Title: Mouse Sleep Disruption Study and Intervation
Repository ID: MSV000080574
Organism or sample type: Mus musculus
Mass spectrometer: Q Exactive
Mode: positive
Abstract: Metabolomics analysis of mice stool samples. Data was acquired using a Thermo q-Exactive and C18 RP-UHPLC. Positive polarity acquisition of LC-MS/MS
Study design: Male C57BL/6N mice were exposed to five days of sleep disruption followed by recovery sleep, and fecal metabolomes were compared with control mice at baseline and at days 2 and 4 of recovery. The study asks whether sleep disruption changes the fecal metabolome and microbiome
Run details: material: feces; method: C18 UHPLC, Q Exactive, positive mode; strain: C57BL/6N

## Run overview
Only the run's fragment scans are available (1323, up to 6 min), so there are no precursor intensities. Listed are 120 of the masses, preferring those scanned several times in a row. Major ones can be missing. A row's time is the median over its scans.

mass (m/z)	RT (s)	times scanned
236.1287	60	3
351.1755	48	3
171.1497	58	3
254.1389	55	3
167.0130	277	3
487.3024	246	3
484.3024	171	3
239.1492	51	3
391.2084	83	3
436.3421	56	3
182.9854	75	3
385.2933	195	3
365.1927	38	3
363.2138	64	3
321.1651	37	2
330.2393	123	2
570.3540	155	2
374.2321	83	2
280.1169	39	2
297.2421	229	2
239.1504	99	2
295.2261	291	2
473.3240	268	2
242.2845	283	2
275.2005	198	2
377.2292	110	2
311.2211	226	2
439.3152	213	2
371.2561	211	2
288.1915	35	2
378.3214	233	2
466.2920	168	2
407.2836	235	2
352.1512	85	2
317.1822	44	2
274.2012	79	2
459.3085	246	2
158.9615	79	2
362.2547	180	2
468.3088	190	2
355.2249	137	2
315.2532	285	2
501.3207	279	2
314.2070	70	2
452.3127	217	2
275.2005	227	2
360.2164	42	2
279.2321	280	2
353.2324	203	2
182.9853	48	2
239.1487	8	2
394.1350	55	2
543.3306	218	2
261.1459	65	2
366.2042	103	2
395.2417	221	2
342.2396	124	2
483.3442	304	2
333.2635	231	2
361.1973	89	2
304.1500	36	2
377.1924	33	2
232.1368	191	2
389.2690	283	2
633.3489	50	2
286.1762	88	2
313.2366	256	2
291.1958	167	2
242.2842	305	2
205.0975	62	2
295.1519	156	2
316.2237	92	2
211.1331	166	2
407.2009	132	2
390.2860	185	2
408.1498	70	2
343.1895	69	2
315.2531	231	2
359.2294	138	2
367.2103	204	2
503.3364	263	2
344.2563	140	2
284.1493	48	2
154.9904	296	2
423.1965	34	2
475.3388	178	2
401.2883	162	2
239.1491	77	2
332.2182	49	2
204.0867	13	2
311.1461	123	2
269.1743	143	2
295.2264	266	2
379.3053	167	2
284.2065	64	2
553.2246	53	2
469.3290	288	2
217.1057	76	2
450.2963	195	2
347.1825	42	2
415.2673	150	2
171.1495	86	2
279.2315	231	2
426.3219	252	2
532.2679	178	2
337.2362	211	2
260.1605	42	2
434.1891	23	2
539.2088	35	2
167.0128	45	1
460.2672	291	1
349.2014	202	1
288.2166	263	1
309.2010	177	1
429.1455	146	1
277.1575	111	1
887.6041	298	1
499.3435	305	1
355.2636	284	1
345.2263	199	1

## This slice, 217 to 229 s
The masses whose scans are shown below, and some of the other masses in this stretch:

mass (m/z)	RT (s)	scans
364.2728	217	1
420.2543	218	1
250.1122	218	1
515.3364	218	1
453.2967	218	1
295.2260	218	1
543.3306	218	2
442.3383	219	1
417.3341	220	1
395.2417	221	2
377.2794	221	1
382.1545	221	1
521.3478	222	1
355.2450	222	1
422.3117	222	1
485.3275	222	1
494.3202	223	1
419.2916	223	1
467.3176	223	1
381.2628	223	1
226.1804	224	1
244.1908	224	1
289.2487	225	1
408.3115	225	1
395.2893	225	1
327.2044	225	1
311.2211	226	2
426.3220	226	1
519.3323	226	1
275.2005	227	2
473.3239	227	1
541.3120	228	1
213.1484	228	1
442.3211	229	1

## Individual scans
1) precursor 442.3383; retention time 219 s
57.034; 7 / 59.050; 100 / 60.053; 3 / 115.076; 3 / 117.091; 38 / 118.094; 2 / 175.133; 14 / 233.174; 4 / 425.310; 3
Likely PPG (7), CC(O)COC(C)COC(C)COC(C)COC(C)COC(C)COC(C)CO (C21H44O8, [M+NH4]+). Class: Organooxygen compounds.
Annotated peaks: 233.174 C12H25O4+; 175.133 C9H19O3+; 117.091 C6H13O2+; 59.050 C3H7O+; 57.034 C3H5O+
Structure candidates for C21H44O8 [M+NH4]+, most likely first: PPG (7), CC(O)COC(C)COC(C)COC(C)COC(C)COC(C)COC(C)CO 0.86; CC(O)COCC(C)OCC(C)OCC(C)OCC(C)OCC(C)OCC(C)O 0.03; none of these 0.11

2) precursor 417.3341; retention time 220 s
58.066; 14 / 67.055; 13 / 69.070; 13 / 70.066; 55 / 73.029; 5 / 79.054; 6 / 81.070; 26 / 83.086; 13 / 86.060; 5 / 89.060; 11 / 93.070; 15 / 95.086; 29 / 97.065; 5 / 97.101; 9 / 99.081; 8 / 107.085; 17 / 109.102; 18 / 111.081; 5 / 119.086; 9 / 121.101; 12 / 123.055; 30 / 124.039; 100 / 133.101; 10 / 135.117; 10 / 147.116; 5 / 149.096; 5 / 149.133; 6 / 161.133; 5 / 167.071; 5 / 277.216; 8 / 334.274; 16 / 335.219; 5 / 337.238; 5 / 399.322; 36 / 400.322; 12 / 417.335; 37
By mass alone: 161.133 C12H17+, 149.133 C11H17+, 147.116 C11H15+, 135.117 C10H15+, 133.101 C10H13+, 124.039 C6H6NO2+, 121.101 C9H13+, 119.086 C9H11+, 109.102 C8H13+, 107.085 C8H11+, 99.081 C6H11O+, 97.101 C7H13+, 95.086 C7H11+, 93.070 C7H9+, 89.060 C4H9O2+, 86.060 C4H8NO+, 83.086 C6H11+, 81.070 C6H9+, 79.054 C6H7+, 70.066 C4H8N+, 69.070 C5H9+, 67.055 C5H7+, 58.066 C3H8N+. Possible markers: 70.066 (proline immonium).

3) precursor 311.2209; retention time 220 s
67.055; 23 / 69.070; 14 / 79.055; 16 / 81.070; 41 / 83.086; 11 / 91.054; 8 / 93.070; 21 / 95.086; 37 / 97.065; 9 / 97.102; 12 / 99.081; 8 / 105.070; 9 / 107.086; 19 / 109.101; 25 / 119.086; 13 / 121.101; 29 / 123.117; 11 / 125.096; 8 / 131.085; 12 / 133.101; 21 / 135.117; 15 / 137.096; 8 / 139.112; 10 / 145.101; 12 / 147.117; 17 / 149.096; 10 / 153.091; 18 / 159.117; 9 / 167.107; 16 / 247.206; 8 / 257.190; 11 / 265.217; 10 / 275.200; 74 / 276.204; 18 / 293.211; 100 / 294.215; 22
Composition C18H31O4+; not identified further.
Annotated peaks: 293.211 C18H29O3+ loss of H2O; 275.200 C18H27O2+ loss of 2 H2O; 265.217 C17H29O2+ loss of CH2O2; 257.190 C18H25O+ loss of 3 H2O; 247.206 C17H27O+ loss of CH2O2 + H2O; 167.107 C10H15O2+; 159.117 C12H15+; 153.091 C9H13O2+; 149.096 C10H13O+; 147.117 C11H15+; 145.101 C11H13+; 139.112 C9H15O+; 137.096 C9H13O+; 135.117 C10H15+; 133.101 C10H13+; 131.085 C10H11+; 125.096 C8H13O+; 123.117 C9H15+; 121.101 C9H13+; 119.086 C9H11+; 109.101 C8H13+; 107.086 C8H11+; 105.070 C8H9+; 99.081 C6H11O+; 97.102 C7H13+; 97.065 C6H9O+; 95.086 C7H11+; 93.070 C7H9+; 91.054 C7H7+; 83.086 C6H11+; 81.070 C6H9+; 79.055 C6H7+; 69.070 C5H9+; 67.055 C5H7+

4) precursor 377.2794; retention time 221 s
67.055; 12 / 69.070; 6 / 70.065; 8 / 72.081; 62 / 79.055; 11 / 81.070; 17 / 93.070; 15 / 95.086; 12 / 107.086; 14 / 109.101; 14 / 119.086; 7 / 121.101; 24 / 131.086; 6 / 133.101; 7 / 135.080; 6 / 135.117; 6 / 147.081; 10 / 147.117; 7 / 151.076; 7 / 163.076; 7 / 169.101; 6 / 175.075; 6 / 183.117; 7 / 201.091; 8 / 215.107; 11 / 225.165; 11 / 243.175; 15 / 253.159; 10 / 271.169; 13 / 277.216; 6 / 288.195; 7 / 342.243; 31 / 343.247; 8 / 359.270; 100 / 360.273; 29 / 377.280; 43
Ion C22H37N2O3+, likely [M+H]+ of C22H36N2O3; structure open.
Annotated peaks: 377.280 C22H37N2O3+ (precursor); 359.270 C22H35N2O2+ loss of H2O; 342.243 C22H32NO2+ loss of H2O + NH3; 288.195 C18H26NO2+ loss of C4H11NO; 277.216 C18H29O2+; 243.175 C17H23O+; 201.091 C13H13O2+; 183.117 C14H15+; 175.075 C11H11O2+; 169.101 C13H13+; 163.076 C10H11O2+; 151.076 C9H11O2+; 147.117 C11H15+; 147.081 C10H11O+; 135.117 C10H15+; 135.080 C9H11O+; 133.101 C10H13+; 131.086 C10H11+; 121.101 C9H13+; 119.086 C9H11+; 109.101 C8H13+; 107.086 C8H11+; 95.086 C7H11+; 93.070 C7H9+; 81.070 C6H9+; 79.055 C6H7+; 72.081 C4H10N+; 70.065 C4H8N+; 69.070 C5H9+; 67.055 C5H7+

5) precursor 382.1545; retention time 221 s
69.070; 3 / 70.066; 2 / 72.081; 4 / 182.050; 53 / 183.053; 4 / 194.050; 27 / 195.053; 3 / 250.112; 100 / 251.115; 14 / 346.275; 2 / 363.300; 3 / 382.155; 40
Likely CSc1nc(NCC=C(C)C)c2ncn(C3OC(CO)C(O)C3O)c2n1 (C16H23N5O4S, [M+H]+).
Annotated peaks: 382.155 C16H24N5O4S+ (precursor); 250.112 C11H16N5S+ (*n1cnc2c(NCC=C(C)C)nc(SC)nc21); 194.050 C7H8N5S+; 182.050 C6H8N5S+
Structure candidates for C16H23N5O4S [M+H]+, most likely first: CSc1nc(NCC=C(C)C)c2ncn(C3OC(CO)C(O)C3O)c2n1 0.75; none of these 0.25

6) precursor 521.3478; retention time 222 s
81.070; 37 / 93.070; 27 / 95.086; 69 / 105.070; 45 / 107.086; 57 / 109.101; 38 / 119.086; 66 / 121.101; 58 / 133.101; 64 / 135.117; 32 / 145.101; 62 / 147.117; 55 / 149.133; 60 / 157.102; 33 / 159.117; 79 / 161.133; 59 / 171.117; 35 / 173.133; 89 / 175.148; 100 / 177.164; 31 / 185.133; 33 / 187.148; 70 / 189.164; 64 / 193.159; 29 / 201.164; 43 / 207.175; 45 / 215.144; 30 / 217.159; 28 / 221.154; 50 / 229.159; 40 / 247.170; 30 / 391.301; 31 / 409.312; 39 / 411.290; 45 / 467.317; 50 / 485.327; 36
Ion C30H49O7+, likely [M+H]+ of C30H48O7; structure open.
Annotated peaks: 485.327 C30H45O5+ loss of 2 H2O; 467.317 C30H43O4+ loss of 3 H2O; 411.290 C27H39O3+; 409.312 C28H41O2+; 391.301 C28H39O+; 247.170 C16H23O2+; 229.159 C16H21O+; 221.154 C14H21O2+; 217.159 C15H21O+; 215.144 C15H19O+; 207.175 C14H23O+; 201.164 C15H21+; 193.159 C13H21O+; 189.164 C14H21+; 187.148 C14H19+; 185.133 C14H17+; 177.164 C13H21+; 175.148 C13H19+; 173.133 C13H17+; 171.117 C13H15+; 161.133 C12H17+; 159.117 C12H15+; 157.102 C12H13+; 149.133 C11H17+; 147.117 C11H15+; 145.101 C11H13+; 135.117 C10H15+; 133.101 C10H13+; 121.101 C9H13+; 119.086 C9H11+; 109.101 C8H13+; 107.086 C8H11+; 105.070 C8H9+; 95.086 C7H11+; 93.070 C7H9+; 81.070 C6H9+

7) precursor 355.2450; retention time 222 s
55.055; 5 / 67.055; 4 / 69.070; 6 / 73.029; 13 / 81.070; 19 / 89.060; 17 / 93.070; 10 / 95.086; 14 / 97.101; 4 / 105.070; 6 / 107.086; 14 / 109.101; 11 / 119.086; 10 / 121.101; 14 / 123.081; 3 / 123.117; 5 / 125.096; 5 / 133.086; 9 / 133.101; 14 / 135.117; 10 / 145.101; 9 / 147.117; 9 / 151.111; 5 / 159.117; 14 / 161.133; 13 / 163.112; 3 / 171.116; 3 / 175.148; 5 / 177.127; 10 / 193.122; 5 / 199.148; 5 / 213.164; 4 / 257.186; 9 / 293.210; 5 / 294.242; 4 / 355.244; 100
By mass alone: 161.133 C12H17+, 159.117 C12H15+, 147.117 C11H15+, 145.101 C11H13+, 135.117 C10H15+, 133.101 C10H13+, 125.096 C8H13O+, 123.117 C9H15+, 123.081 C8H11O+, 121.101 C9H13+, 119.086 C9H11+, 109.101 C8H13+, 107.086 C8H11+, 105.070 C8H9+, 97.101 C7H13+, 95.086 C7H11+, 93.070 C7H9+, 89.060 C4H9O2+, 81.070 C6H9+, 73.029 C3H5O2+, 69.070 C5H9+, 67.055 C5H7+, 55.055 C4H7+. Possible markers: 89.060 (polyethylene glycol unit).

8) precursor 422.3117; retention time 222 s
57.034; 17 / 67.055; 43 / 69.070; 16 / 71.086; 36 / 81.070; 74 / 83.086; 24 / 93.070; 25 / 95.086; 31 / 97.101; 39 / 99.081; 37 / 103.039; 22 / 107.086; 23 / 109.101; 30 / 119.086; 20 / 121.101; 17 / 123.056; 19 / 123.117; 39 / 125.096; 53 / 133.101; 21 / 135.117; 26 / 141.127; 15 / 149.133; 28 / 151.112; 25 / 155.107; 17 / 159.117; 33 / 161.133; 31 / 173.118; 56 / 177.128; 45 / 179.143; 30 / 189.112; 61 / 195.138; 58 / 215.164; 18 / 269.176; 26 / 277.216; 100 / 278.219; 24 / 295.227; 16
Probably MG 18:1;O3, C21H40O7, as [M+NH4]+.
Annotated peaks: 295.227 C18H31O3+; 277.216 C18H29O2+; 215.164 C12H23O3+; 195.138 C12H19O2+; 189.112 C9H17O4+; 179.143 C12H19O+; 177.128 C12H17O+; 173.118 C9H17O3+; 161.133 C12H17+; 159.117 C12H15+; 155.107 C9H15O2+; 151.112 C10H15O+; 149.133 C11H17+; 141.127 C9H17O+; 135.117 C10H15+; 133.101 C10H13+; 125.096 C8H13O+; 123.117 C9H15+; 121.101 C9H13+; 119.086 C9H11+; 109.101 C8H13+; 107.086 C8H11+; 103.039 C4H7O3+; 99.081 C6H11O+; 97.101 C7H13+; 95.086 C7H11+; 93.070 C7H9+; 83.086 C6H11+; 81.070 C6H9+; 71.086 C5H11+; 69.070 C5H9+; 67.055 C5H7+; 57.034 C3H5O+

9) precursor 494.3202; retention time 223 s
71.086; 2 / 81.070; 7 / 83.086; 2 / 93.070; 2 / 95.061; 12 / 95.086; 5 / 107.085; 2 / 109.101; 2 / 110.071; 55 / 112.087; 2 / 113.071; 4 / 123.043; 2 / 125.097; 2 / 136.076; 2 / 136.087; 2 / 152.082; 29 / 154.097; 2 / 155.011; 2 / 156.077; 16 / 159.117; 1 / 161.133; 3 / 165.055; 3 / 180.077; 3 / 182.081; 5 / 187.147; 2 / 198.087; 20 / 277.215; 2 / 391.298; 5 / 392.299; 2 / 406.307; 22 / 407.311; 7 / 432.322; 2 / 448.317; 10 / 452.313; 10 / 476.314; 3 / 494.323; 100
Ion C26H44N3O6+, likely [M+H]+ of C26H43N3O6; structure open. Class: Carboxylic acids and derivatives.
Annotated peaks: 494.323 C26H44N3O6+ (precursor); 476.314 C26H42N3O5+ loss of H2O; 452.313 C24H42N3O5+ loss of C2H2O; 448.317 C25H42N3O4+ loss of CH2O2; 406.307 C23H40N3O3+ loss of C3H4O3; 198.087 C8H12N3O3+; 182.081 C9H12NO3+; 180.077 C8H10N3O2+; 165.055 C9H9O3+; 161.133 C12H17+; 156.077 C6H10N3O2+; 152.082 C7H10N3O+; 136.087 C7H10N3+; 136.076 C8H10NO+; 113.071 C5H9N2O+; 112.087 C5H10N3+; 110.071 C5H8N3+; 95.086 C7H11+; 95.061 C5H7N2+; 93.070 C7H9+; 81.070 C6H9+; 71.086 C5H11+
Structure candidates for C26H43N3O6 [M+H]+, most likely first: CC(=O)N(C(=O)CCCCCCCCCCCCCCCCC(=O)O)C(Cc1cnc[nH]1)C(=O)O (in silico) 0.17; none of these 0.83

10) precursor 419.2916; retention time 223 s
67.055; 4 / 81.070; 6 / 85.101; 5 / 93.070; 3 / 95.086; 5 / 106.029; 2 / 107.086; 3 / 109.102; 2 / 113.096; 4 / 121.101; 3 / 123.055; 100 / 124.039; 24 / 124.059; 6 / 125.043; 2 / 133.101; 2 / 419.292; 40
Best ion formula, uncertain: C27H40NaO2+. Another ion of the same compound would help confirm this. Some main peaks are unassigned, so the spectrum may be mixed.

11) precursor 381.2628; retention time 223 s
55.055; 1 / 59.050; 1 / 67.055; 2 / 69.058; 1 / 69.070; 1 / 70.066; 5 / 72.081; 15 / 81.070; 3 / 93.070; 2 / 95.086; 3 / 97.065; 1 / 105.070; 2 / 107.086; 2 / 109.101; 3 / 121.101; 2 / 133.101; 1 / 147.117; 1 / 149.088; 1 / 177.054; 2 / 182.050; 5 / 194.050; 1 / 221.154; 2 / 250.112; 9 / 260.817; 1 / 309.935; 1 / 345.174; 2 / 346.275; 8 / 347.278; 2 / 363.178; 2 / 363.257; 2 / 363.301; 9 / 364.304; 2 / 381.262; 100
By mass alone: 147.117 C11H15+, 133.101 C10H13+, 121.101 C9H13+, 109.101 C8H13+, 107.086 C8H11+, 105.070 C8H9+, 97.065 C6H9O+, 95.086 C7H11+, 93.070 C7H9+, 81.070 C6H9+, 72.081 C4H10N+, 70.066 C4H8N+, 69.070 C5H9+, 67.055 C5H7+, 59.050 C3H7O+, 55.055 C4H7+. Possible markers: 70.066 (proline immonium).

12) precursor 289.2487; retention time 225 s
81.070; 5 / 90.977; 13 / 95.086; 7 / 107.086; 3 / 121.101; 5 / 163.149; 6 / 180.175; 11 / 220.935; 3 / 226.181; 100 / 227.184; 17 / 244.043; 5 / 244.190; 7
Best ion formula, uncertain: C15H33N2O3+.
Annotated peaks: 244.190 C13H26NO3+ loss of C2H7N; 226.181 C13H24NO2+; 180.175 C12H22N+; 163.149 C12H19+; 121.101 C9H13+; 95.086 C7H11+; 81.070 C6H9+

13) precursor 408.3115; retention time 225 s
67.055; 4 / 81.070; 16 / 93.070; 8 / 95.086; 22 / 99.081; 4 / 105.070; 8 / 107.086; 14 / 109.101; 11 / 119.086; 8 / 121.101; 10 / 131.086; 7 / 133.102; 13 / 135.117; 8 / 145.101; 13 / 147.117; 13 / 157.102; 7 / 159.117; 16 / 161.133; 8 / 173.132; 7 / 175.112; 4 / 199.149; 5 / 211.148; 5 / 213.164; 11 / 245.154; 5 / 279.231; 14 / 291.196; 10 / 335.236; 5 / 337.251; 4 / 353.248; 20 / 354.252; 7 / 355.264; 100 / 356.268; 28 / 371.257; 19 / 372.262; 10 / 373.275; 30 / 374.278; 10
Ion C24H42NO4+, likely [M+NH4]+ of C24H38O4; structure open. Class: Steroids and steroid derivatives.
Annotated peaks: 373.275 C24H37O3+ loss of H2O + NH3; 355.264 C24H35O2+ loss of 2 H2O + NH3; 291.196 C18H27O3+; 279.231 C18H31O2+; 213.164 C16H21+; 211.148 C16H19+; 199.149 C15H19+; 175.112 C12H15O+; 173.132 C13H17+; 161.133 C12H17+; 159.117 C12H15+; 157.102 C12H13+; 147.117 C11H15+; 145.101 C11H13+; 135.117 C10H15+; 133.102 C10H13+; 131.086 C10H11+; 121.101 C9H13+; 119.086 C9H11+; 109.101 C8H13+; 107.086 C8H11+; 105.070 C8H9+; 99.081 C6H11O+; 95.086 C7H11+; 93.070 C7H9+; 81.070 C6H9+; 67.055 C5H7+

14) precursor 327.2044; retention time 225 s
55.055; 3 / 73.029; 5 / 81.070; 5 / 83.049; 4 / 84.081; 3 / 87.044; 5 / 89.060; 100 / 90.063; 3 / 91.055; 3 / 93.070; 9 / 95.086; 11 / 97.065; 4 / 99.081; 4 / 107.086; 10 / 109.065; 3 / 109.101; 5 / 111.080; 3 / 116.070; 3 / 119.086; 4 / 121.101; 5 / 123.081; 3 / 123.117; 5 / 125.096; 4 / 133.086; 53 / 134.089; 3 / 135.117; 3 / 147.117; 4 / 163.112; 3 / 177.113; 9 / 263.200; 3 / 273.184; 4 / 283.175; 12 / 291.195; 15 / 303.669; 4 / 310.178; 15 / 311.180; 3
Mass differences fit NH3 to 310.178. By mass alone: 121.101 C9H13+, 107.086 C8H11+, 95.086 C7H11+, 93.070 C7H9+, 89.060 C4H9O2+. Possible markers: 89.060 (polyethylene glycol unit). Formula candidates: C15H27N4O4+, score 0.36.

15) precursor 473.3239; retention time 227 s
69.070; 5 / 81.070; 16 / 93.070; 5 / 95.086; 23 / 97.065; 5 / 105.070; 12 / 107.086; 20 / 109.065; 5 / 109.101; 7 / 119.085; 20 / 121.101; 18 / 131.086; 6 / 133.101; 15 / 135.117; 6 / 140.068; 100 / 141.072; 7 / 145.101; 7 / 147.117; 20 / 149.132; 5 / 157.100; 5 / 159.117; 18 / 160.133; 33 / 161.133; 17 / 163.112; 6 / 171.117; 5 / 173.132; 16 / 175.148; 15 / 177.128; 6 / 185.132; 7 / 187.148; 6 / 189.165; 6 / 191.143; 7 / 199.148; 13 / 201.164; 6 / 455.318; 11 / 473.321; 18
Best ion formula, uncertain: C29H45O5+.
Annotated peaks: 473.321 C29H45O5+ (precursor); 455.318 C29H43O4+ loss of H2O; 201.164 C15H21+; 199.148 C15H19+; 191.143 C13H19O+; 189.165 C14H21+; 187.148 C14H19+; 185.132 C14H17+; 177.128 C12H17O+; 175.148 C13H19+; 173.132 C13H17+; 171.117 C13H15+; 163.112 C11H15O+; 161.133 C12H17+; 159.117 C12H15+; 149.132 C11H17+; 147.117 C11H15+; 145.101 C11H13+; 135.117 C10H15+; 133.101 C10H13+; 131.086 C10H11+; 121.101 C9H13+; 119.085 C9H11+; 109.101 C8H13+; 109.065 C7H9O+; 107.086 C8H11+; 105.070 C8H9+; 97.065 C6H9O+; 95.086 C7H11+; 93.070 C7H9+; 81.070 C6H9+; 69.070 C5H9+

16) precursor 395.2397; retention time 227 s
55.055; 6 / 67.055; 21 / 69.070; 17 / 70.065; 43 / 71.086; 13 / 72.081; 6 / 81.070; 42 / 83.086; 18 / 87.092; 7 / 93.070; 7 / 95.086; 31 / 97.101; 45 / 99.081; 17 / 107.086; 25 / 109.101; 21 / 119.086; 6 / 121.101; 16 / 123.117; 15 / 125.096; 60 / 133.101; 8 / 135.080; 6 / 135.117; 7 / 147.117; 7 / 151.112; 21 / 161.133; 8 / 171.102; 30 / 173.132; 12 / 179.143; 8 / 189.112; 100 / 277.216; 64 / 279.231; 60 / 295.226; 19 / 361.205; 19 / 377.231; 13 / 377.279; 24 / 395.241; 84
By mass alone: 173.132 C13H17+, 171.102 C9H15O3+, 161.133 C12H17+, 151.112 C10H15O+, 147.117 C11H15+, 135.117 C10H15+, 133.101 C10H13+, 125.096 C8H13O+, 123.117 C9H15+, 121.101 C9H13+, 119.086 C9H11+, 109.101 C8H13+, 107.086 C8H11+, 99.081 C6H11O+, 97.101 C7H13+, 95.086 C7H11+, 93.070 C7H9+, 87.092 C4H11N2+, 83.086 C6H11+, 81.070 C6H9+, 72.081 C4H10N+, 71.086 C5H11+, 70.065 C4H8N+, 69.070 C5H9+, 67.055 C5H7+, 55.055 C4H7+. Possible markers: 70.065 (proline immonium). Formula candidates: C18H31N6O4+, score 0.19.

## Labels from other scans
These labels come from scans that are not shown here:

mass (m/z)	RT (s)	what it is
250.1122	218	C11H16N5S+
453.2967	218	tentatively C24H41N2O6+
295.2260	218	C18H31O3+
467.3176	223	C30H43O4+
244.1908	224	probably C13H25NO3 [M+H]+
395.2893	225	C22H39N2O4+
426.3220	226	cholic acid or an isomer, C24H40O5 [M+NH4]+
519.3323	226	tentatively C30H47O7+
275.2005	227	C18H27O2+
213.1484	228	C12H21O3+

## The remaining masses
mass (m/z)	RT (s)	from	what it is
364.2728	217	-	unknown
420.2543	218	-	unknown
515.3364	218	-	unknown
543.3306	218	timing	probably [M+Na]+ of the molecule that gives 521.3478 (C30H48O7)
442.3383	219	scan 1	likely PPG (7), C21H44O8 [M+NH4]+, usually a lab contaminant
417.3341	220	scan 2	unknown
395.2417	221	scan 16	unknown
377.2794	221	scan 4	probably C22H36N2O3 [M+H]+
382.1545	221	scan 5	likely CSc1nc(NCC=C(C)C)c2ncn(C3OC(CO)C(O)C3O)c2n1, C16H23N5O4S [M+H]+
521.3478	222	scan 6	probably C30H48O7 [M+H]+
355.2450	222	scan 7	unknown
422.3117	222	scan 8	likely MG 18:1;O3, C21H40O7 [M+NH4]+
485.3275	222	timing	probably [M+H-2H2O]+ of the molecule that gives 521.3478 (C30H48O7)
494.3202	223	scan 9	probably C26H43N3O6 [M+H]+
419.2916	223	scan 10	tentatively C27H40NaO2+ (the spectrum may be mixed)
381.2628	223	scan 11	unknown
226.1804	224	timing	probably [M+H-H2O]+ of the molecule that gives 244.1908 (C13H25NO3)
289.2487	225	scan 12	tentatively C15H33N2O3+
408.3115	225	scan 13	probably C24H38O4 [M+NH4]+
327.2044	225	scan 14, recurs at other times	unknown (perhaps background, or a peak's tail)
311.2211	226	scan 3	C18H31O4+
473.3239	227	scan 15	tentatively C29H45O5+
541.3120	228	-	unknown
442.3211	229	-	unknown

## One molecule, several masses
- At 222 s, 3 masses probably come from one molecule, C30H48O7: 521.3478 [M+H]+, 543.3306 [M+Na]+ and 485.3275 [M+H-2H2O]+.
- At 224 s, 2 masses probably come from one molecule, C13H25NO3: 244.1908 [M+H]+ and 226.1804 [M+H-H2O]+.